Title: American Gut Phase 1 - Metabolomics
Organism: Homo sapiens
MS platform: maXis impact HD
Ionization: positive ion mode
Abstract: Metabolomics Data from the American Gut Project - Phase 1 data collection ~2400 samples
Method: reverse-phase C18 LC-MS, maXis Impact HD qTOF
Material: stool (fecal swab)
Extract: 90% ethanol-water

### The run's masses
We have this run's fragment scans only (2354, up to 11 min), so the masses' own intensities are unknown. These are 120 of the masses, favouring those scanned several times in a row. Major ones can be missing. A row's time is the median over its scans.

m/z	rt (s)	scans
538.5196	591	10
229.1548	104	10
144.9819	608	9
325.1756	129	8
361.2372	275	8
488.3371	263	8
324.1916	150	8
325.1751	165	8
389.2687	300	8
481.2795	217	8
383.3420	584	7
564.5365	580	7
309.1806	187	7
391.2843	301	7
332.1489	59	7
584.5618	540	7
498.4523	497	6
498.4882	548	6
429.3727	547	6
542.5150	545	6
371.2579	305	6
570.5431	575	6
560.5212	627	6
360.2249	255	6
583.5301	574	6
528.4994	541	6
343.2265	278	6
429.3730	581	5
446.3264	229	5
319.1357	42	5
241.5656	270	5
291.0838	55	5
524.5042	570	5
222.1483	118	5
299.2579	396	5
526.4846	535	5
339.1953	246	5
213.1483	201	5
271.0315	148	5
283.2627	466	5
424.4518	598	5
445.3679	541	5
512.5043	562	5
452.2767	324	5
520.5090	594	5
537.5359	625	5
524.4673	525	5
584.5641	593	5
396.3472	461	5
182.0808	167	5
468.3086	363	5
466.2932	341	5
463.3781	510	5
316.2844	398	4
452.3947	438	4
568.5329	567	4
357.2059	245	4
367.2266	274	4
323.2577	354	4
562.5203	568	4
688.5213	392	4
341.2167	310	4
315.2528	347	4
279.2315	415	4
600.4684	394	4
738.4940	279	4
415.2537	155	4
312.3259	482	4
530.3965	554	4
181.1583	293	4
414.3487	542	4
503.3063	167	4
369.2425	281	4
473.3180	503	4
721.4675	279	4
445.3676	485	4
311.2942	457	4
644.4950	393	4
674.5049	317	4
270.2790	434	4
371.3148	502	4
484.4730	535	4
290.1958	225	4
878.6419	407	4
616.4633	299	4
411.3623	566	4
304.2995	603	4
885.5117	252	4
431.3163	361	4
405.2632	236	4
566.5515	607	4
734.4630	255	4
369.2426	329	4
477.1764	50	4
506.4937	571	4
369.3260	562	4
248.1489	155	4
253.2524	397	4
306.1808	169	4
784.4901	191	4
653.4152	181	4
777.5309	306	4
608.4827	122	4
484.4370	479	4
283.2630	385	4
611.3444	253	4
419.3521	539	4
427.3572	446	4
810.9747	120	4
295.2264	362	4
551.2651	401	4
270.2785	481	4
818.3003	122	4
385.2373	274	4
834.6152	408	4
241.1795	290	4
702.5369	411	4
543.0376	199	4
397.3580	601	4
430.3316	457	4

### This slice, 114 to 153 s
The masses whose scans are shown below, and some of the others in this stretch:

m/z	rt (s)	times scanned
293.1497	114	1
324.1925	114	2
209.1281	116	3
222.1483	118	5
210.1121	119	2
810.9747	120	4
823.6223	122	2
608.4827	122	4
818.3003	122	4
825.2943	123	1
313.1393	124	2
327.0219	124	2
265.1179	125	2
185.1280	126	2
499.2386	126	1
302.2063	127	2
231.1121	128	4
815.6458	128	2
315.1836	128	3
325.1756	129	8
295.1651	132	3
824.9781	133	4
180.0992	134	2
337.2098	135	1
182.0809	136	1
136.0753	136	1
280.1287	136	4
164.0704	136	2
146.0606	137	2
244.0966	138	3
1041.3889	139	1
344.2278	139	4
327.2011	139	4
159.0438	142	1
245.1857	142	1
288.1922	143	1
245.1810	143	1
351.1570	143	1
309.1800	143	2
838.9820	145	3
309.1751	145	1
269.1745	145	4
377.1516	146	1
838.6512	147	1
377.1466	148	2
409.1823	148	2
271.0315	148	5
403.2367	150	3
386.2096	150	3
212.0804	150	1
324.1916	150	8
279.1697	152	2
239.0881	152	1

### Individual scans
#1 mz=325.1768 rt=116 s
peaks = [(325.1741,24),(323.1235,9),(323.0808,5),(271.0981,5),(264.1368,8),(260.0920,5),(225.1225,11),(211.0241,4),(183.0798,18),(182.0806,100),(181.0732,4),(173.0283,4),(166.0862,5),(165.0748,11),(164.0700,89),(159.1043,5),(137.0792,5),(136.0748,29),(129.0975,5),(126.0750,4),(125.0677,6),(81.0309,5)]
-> Candidate ion formulas, none certain: C16H25N2O5+ 0.24.

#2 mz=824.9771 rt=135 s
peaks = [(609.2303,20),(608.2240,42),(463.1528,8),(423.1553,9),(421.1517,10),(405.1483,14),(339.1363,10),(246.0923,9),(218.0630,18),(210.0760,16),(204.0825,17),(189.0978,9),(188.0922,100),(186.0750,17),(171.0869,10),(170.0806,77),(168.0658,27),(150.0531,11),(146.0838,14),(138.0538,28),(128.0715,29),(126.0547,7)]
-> Low-mass fragments fit 168.0658 C8H10NO3+, 126.0547 C6H8NO2+.

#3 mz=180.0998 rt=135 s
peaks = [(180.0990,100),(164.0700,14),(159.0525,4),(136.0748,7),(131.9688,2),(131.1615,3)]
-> Best ion formula, uncertain: C8H15NNaO2+. A better scan would help confirm this.

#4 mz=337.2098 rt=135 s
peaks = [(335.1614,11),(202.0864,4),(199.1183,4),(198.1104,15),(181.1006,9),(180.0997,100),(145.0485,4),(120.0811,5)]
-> Best ion formula, uncertain: C16H30N2NaO4+. Estimated probability 0.60.
Peaks:
- 120.0811 C8H10N+
- 145.0485 C6H9O4+ (C10H21N2Na lost)
- 180.0997 C8H15NNaO2+ (C8H15NO2 lost)
- 198.1104 C8H17NNaO3+ (C8H13NO lost)

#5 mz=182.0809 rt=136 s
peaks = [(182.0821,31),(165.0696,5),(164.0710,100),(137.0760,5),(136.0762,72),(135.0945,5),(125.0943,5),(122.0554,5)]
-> Ion C9H12NO3+, likely [M+H]+ of C9H11NO3; structure open. A better scan would help confirm this. Estimated probability 0.84.
Peaks:
- 136.0762 C8H10NO+ (CH2O2 lost)
- 164.0710 C9H10NO2+ (H2O lost)
- 182.0821 C9H12NO3+ precursor

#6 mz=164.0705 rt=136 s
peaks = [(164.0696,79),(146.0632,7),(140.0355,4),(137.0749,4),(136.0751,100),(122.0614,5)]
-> Appears at about the same time as scan 5, and the two masses fit one molecule, C9H11NO3, as [M+H]+ there and [M+H-H2O]+ here. So this ion is probably C9H10NO2+.
Peaks:
- 136.0751 C8H10NO+ (CO lost)
- 164.0696 C9H10NO2+ precursor

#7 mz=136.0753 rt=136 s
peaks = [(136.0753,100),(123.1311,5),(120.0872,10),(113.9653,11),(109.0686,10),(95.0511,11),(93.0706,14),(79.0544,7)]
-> The ion is C8H10NO+.

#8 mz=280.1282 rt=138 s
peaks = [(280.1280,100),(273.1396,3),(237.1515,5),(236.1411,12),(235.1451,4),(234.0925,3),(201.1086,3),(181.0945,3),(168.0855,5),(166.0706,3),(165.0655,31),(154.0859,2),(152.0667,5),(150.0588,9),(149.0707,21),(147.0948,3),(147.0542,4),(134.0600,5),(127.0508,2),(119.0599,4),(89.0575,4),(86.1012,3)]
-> The ion is C13H18N3O4+. A better scan would help confirm this. Estimated probability 0.91.
Peaks:
- 119.0599 C7H7N2+ (C6H11NO4 lost)
- 127.0508 C5H7N2O2+ (C8H11NO2 lost)
- 134.0600 C8H8NO+ (C5H10N2O3 lost)
- 147.0542 C8H7N2O+ (C5H11NO3 lost)
- 149.0707 C8H9N2O+ (C5H9NO3 lost)
- 152.0667 C3H10N3O4+ (C10H8 lost)
- 154.0859 C8H12NO2+ (C5H6N2O2 lost)
- 165.0655 C8H9N2O2+ (C5H9NO2 lost)
- 280.1280 C13H18N3O4+ precursor
Candidates for C13H17N3O4 [M+H]+, with the chance of each:
- Cc1ncc(CO)c(C=NN2CCCC2C(=O)O)c1O (in silico): 0.10
- none of these: 0.90

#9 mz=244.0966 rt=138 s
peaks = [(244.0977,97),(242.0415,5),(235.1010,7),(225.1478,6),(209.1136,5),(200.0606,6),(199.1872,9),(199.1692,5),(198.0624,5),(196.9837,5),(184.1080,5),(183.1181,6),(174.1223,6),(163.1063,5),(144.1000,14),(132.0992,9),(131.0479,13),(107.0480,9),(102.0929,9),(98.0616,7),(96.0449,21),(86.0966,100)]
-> The ion is C14H14NO3+. A better scan would help confirm this.

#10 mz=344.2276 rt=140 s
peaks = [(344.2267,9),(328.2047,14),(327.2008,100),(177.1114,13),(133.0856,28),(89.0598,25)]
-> C14H30O8, seen as [M+NH4]+; assigned to heptaethylene glycol, OCCOCCOCCOCCOCCOCCOCCO. Estimated probability 0.97. Likely class: Organooxygen compounds.
Peaks:
- 89.0598 C4H9O2+ (*CCOCCO)
- 133.0856 C6H13O3+ (*CCOCCOCCO)
- 177.1114 C8H17O4+ (*CCOCCOCCOCCO)
- 327.2008 C14H31O8+ (NH3 lost)
- 344.2267 C14H34NO8+ precursor
Candidates for C14H30O8 [M+NH4]+, with the chance of each:
- heptaethylene glycol, OCCOCCOCCOCCOCCOCCOCCO: 0.97
- none of these: 0.03

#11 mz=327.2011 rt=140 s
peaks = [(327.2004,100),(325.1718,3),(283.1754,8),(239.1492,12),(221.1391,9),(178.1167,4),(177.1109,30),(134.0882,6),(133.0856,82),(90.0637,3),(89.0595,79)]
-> Appears at about the same time as scan 10, and the two masses fit one molecule, C14H30O8, as [M+NH4]+ there and [M+H]+ here. C14H30O8, seen as [M+H]+; assigned to heptaethylene glycol, OCCOCCOCCOCCOCCOCCOCCO. Estimated probability 0.96.
Peaks:
- 89.0595 C4H9O2+ (*CCOCCO)
- 133.0856 C6H13O3+ (*CCOCCOCCO)
- 239.1492 C10H23O6+ (*OCCOCCOCCOCCOCCO)
- 283.1754 C12H27O7+ (C2H4O lost)
- 327.2004 C14H31O8+ precursor
Candidates for C14H30O8 [M+H]+, with the chance of each:
- heptaethylene glycol, OCCOCCOCCOCCOCCOCCOCCO: 0.96
- none of these: 0.04

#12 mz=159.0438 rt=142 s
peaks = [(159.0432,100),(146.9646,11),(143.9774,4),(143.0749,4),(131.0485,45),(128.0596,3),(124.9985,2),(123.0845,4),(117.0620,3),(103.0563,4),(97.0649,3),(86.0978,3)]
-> Ion C10H7O2+, likely [M+H]+ of C10H6O2; structure open. Estimated probability 0.87.
Peaks:
- 131.0485 C9H7O+ (CO lost)
- 159.0432 C10H7O2+ precursor
Candidates for C10H6O2 [M+H]+, with the chance of each:
- 1,4-Naphthoquinone, O=C1C=CC(=O)c2ccccc21: 0.44
- 1,2-Naphthoquinone, O=C1C=Cc2ccccc2C1=O: 0.26
- azulene-2,6-dione, O=C1C=c2ccc(=O)ccc2=C1: 0.04
- none of these: 0.26

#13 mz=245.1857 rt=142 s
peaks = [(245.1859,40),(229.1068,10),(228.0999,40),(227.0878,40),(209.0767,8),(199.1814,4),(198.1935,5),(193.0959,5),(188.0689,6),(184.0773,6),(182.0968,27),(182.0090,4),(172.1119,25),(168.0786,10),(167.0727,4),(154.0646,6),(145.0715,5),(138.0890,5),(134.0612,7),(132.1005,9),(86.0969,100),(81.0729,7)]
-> Ion C12H25N2O3+, likely [M+H]+ of C12H24N2O3; structure open.

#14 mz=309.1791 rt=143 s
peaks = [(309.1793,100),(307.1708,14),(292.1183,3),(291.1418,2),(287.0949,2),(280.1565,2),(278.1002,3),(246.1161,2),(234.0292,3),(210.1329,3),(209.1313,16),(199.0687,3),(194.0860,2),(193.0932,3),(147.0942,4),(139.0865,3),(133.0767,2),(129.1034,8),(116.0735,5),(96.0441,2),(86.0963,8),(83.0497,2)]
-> Best ion formula, uncertain: C14H26N2NaO4+. A better scan would help confirm this.

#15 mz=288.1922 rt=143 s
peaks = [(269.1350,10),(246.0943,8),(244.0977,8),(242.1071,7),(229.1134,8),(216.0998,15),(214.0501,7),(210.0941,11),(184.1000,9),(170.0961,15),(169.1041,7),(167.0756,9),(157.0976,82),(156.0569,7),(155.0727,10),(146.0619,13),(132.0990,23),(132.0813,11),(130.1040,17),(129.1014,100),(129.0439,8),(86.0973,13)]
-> Best ion formula, uncertain: C13H26N3O4+. A better scan would help confirm this. Estimated probability 0.73.
Peaks:
- 86.0973 C5H12N+
- 129.0439 C8H5N2+
- 129.1014 C6H13N2O+ (C7H13NO3 lost)
- 132.0813 C9H10N+
- 155.0727 C11H9N+•
- 157.0976 C7H13N2O2+ (C6H13NO2 lost)
- 170.0961 C12H12N+
Candidates for C13H25N3O4 [M+H]+, with the chance of each:
- Leu-Gly-Val, CC(C)CC(N)C(=O)NCC(=O)NC(C(=O)O)C(C)C: 0.09
- Gly-Ile-Val, CCC(C)C(NC(=O)CN)C(=O)NC(C(=O)O)C(C)C: 0.07
- Gly-Leu-Val, CC(C)CC(NC(=O)CN)C(=O)NC(C(=O)O)C(C)C: 0.07
- Gly-Val-Leu, CC(C)CC(NC(=O)C(NC(=O)CN)C(C)C)C(=O)O: 0.03
- none of these: 0.74

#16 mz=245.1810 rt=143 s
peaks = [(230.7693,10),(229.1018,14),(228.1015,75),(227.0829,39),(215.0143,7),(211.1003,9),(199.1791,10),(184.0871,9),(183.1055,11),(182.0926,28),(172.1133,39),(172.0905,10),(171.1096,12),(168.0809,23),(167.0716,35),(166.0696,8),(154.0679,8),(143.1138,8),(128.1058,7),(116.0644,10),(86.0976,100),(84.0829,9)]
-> Unassigned.

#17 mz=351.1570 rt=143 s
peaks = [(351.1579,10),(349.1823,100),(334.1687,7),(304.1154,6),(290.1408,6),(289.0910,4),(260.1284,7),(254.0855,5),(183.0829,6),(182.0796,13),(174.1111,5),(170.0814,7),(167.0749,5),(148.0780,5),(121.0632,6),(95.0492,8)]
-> Low-mass fragments fit 170.0814 C8H12NO3+, 95.0492 C6H7O+.

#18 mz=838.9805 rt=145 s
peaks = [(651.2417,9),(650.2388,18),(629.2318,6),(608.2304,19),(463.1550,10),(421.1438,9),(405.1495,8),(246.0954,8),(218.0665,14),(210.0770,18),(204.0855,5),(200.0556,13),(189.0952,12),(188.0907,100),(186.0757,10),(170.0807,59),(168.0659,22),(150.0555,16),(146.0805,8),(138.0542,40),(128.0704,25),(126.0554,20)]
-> Low-mass fragments fit 168.0659 C8H10NO3+, 146.0805 C6H12NO3+, 128.0704 C6H10NO2+, 126.0554 C6H8NO2+.

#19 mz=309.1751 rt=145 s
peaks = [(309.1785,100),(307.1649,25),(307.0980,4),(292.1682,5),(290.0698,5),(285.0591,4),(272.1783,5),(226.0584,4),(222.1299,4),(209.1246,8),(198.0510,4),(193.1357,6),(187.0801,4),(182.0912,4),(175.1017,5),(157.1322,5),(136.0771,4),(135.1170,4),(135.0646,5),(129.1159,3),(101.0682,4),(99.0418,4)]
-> No confident match or formula.

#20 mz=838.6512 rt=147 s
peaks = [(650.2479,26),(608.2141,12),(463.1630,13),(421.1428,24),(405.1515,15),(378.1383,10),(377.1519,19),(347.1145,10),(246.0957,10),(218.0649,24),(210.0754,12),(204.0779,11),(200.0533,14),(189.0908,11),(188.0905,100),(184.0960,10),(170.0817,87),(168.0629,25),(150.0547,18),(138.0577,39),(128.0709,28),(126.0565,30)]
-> Low-mass fragments fit 170.0817 C8H12NO3+, 128.0709 C6H10NO2+.

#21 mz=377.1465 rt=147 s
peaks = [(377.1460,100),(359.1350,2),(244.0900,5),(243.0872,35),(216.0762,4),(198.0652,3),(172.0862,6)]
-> Neutral formula C17H20N4O6 ([M+H]+); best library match Riboflavin, SMILES Cc1cc2nc3c(=O)[nH]c(=O)nc-3n(CC(O)C(O)C(O)CO)c2cc1C.
Peaks:
- 172.0862 C10H10N3+
- 198.0652 C11H8N3O+ (C6H13NO5 lost)
- 243.0872 C12H11N4O2+ (*n1c2nc(=O)[nH]c(=O)c-2nc2cc(C)c(C)cc21)
- 359.1350 C17H19N4O5+ (H2O lost)
- 377.1460 C17H21N4O6+ precursor

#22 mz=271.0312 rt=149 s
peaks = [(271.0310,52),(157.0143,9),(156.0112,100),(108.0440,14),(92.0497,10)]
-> Neutral formula C9H10N4O2S2 ([M+H]+); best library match sulfamethizole, SMILES Cc1nnc(NS(=O)(=O)c2ccc(N)cc2)s1. Stereochemistry is not determined.
Peaks:
- 92.0497 C6H6N+ (*c1ccc(N)cc1)
- 108.0440 C6H6NO+ (C3H5N3OS2 lost)
- 156.0112 C6H6NO2S+ (*S(=O)(=O)c1ccc(N)cc1)
- 271.0310 C9H11N4O2S2+ precursor

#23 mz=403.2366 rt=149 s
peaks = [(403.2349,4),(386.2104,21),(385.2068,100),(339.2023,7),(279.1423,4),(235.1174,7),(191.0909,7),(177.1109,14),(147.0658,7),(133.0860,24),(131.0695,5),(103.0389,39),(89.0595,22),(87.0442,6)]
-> Likely magnesium adduct ion: MgC14H36N4O6Na+. Estimated probability 0.73.

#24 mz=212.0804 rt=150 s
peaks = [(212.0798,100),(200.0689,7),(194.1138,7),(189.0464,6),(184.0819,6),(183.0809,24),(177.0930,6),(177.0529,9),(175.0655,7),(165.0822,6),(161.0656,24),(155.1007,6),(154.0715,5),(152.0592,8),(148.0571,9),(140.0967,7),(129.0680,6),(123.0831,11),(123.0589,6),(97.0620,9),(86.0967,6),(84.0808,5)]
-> Precursor loses C2H4O2 to 152.0592.

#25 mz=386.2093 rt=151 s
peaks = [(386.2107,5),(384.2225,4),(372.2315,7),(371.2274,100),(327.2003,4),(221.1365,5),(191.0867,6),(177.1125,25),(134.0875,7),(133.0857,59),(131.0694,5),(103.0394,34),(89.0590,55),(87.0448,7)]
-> Likely magnesium adduct ion: MgC13H34N2O9+. Estimated probability 0.74.

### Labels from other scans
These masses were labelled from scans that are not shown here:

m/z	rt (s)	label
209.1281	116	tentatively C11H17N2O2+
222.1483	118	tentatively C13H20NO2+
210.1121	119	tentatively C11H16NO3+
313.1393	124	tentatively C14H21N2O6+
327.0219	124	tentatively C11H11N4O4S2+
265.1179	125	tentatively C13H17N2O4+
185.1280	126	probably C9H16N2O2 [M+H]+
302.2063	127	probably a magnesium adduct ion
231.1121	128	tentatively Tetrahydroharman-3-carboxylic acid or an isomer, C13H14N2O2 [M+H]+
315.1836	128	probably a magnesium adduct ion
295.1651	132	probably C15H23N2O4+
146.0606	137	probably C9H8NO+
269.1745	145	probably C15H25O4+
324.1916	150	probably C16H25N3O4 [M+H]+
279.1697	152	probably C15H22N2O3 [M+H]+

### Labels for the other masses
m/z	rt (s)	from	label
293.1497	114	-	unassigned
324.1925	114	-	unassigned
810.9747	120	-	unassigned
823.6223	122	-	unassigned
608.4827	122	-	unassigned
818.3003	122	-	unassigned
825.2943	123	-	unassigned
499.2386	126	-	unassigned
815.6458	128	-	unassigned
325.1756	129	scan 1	unassigned
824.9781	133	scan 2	unassigned
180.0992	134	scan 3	tentatively C8H15NNaO2+
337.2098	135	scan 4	tentatively C16H30N2NaO4+
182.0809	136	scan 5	probably C9H11NO3 [M+H]+
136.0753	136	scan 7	probably C8H10NO+
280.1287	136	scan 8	probably C13H18N3O4+
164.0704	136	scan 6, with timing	probably [M+H-H2O]+ of the molecule that gives 182.0809 (C9H11NO3)
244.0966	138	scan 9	probably C14H14NO3+
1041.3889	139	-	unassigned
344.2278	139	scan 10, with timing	probably [M+NH4]+ of the molecule that gives 327.2011 (heptaethylene glycol), usually a lab contaminant
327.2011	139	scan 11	heptaethylene glycol, C14H30O8 [M+H]+, usually a lab contaminant
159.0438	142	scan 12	probably C10H6O2 [M+H]+
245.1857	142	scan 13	probably C12H24N2O3 [M+H]+
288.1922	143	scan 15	tentatively C13H26N3O4+
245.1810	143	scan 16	unassigned
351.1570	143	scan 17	unassigned
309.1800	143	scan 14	tentatively C14H26N2NaO4+
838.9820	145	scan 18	unassigned
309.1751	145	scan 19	unassigned
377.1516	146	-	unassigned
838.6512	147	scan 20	unassigned
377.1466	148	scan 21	putatively Riboflavin, C17H20N4O6 [M+H]+
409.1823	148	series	probably a PEG-type polymer or detergent, one of a series 44.026 Da apart in neutral mass
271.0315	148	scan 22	putatively sulfamethizole, C9H10N4O2S2 [M+H]+, often an added standard
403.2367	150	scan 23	probably a magnesium adduct ion
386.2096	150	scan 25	probably a magnesium adduct ion
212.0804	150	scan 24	unassigned
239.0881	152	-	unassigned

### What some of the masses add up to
- At 136 s, 2 masses probably come from one molecule, C9H11NO3: 182.0809 [M+H]+ and 164.0704 [M+H-H2O]+.
- At 139 s, 2 masses probably come from one molecule, heptaethylene glycol (C14H30O8), usually a lab contaminant: 327.2011 [M+H]+ and 344.2278 [M+NH4]+.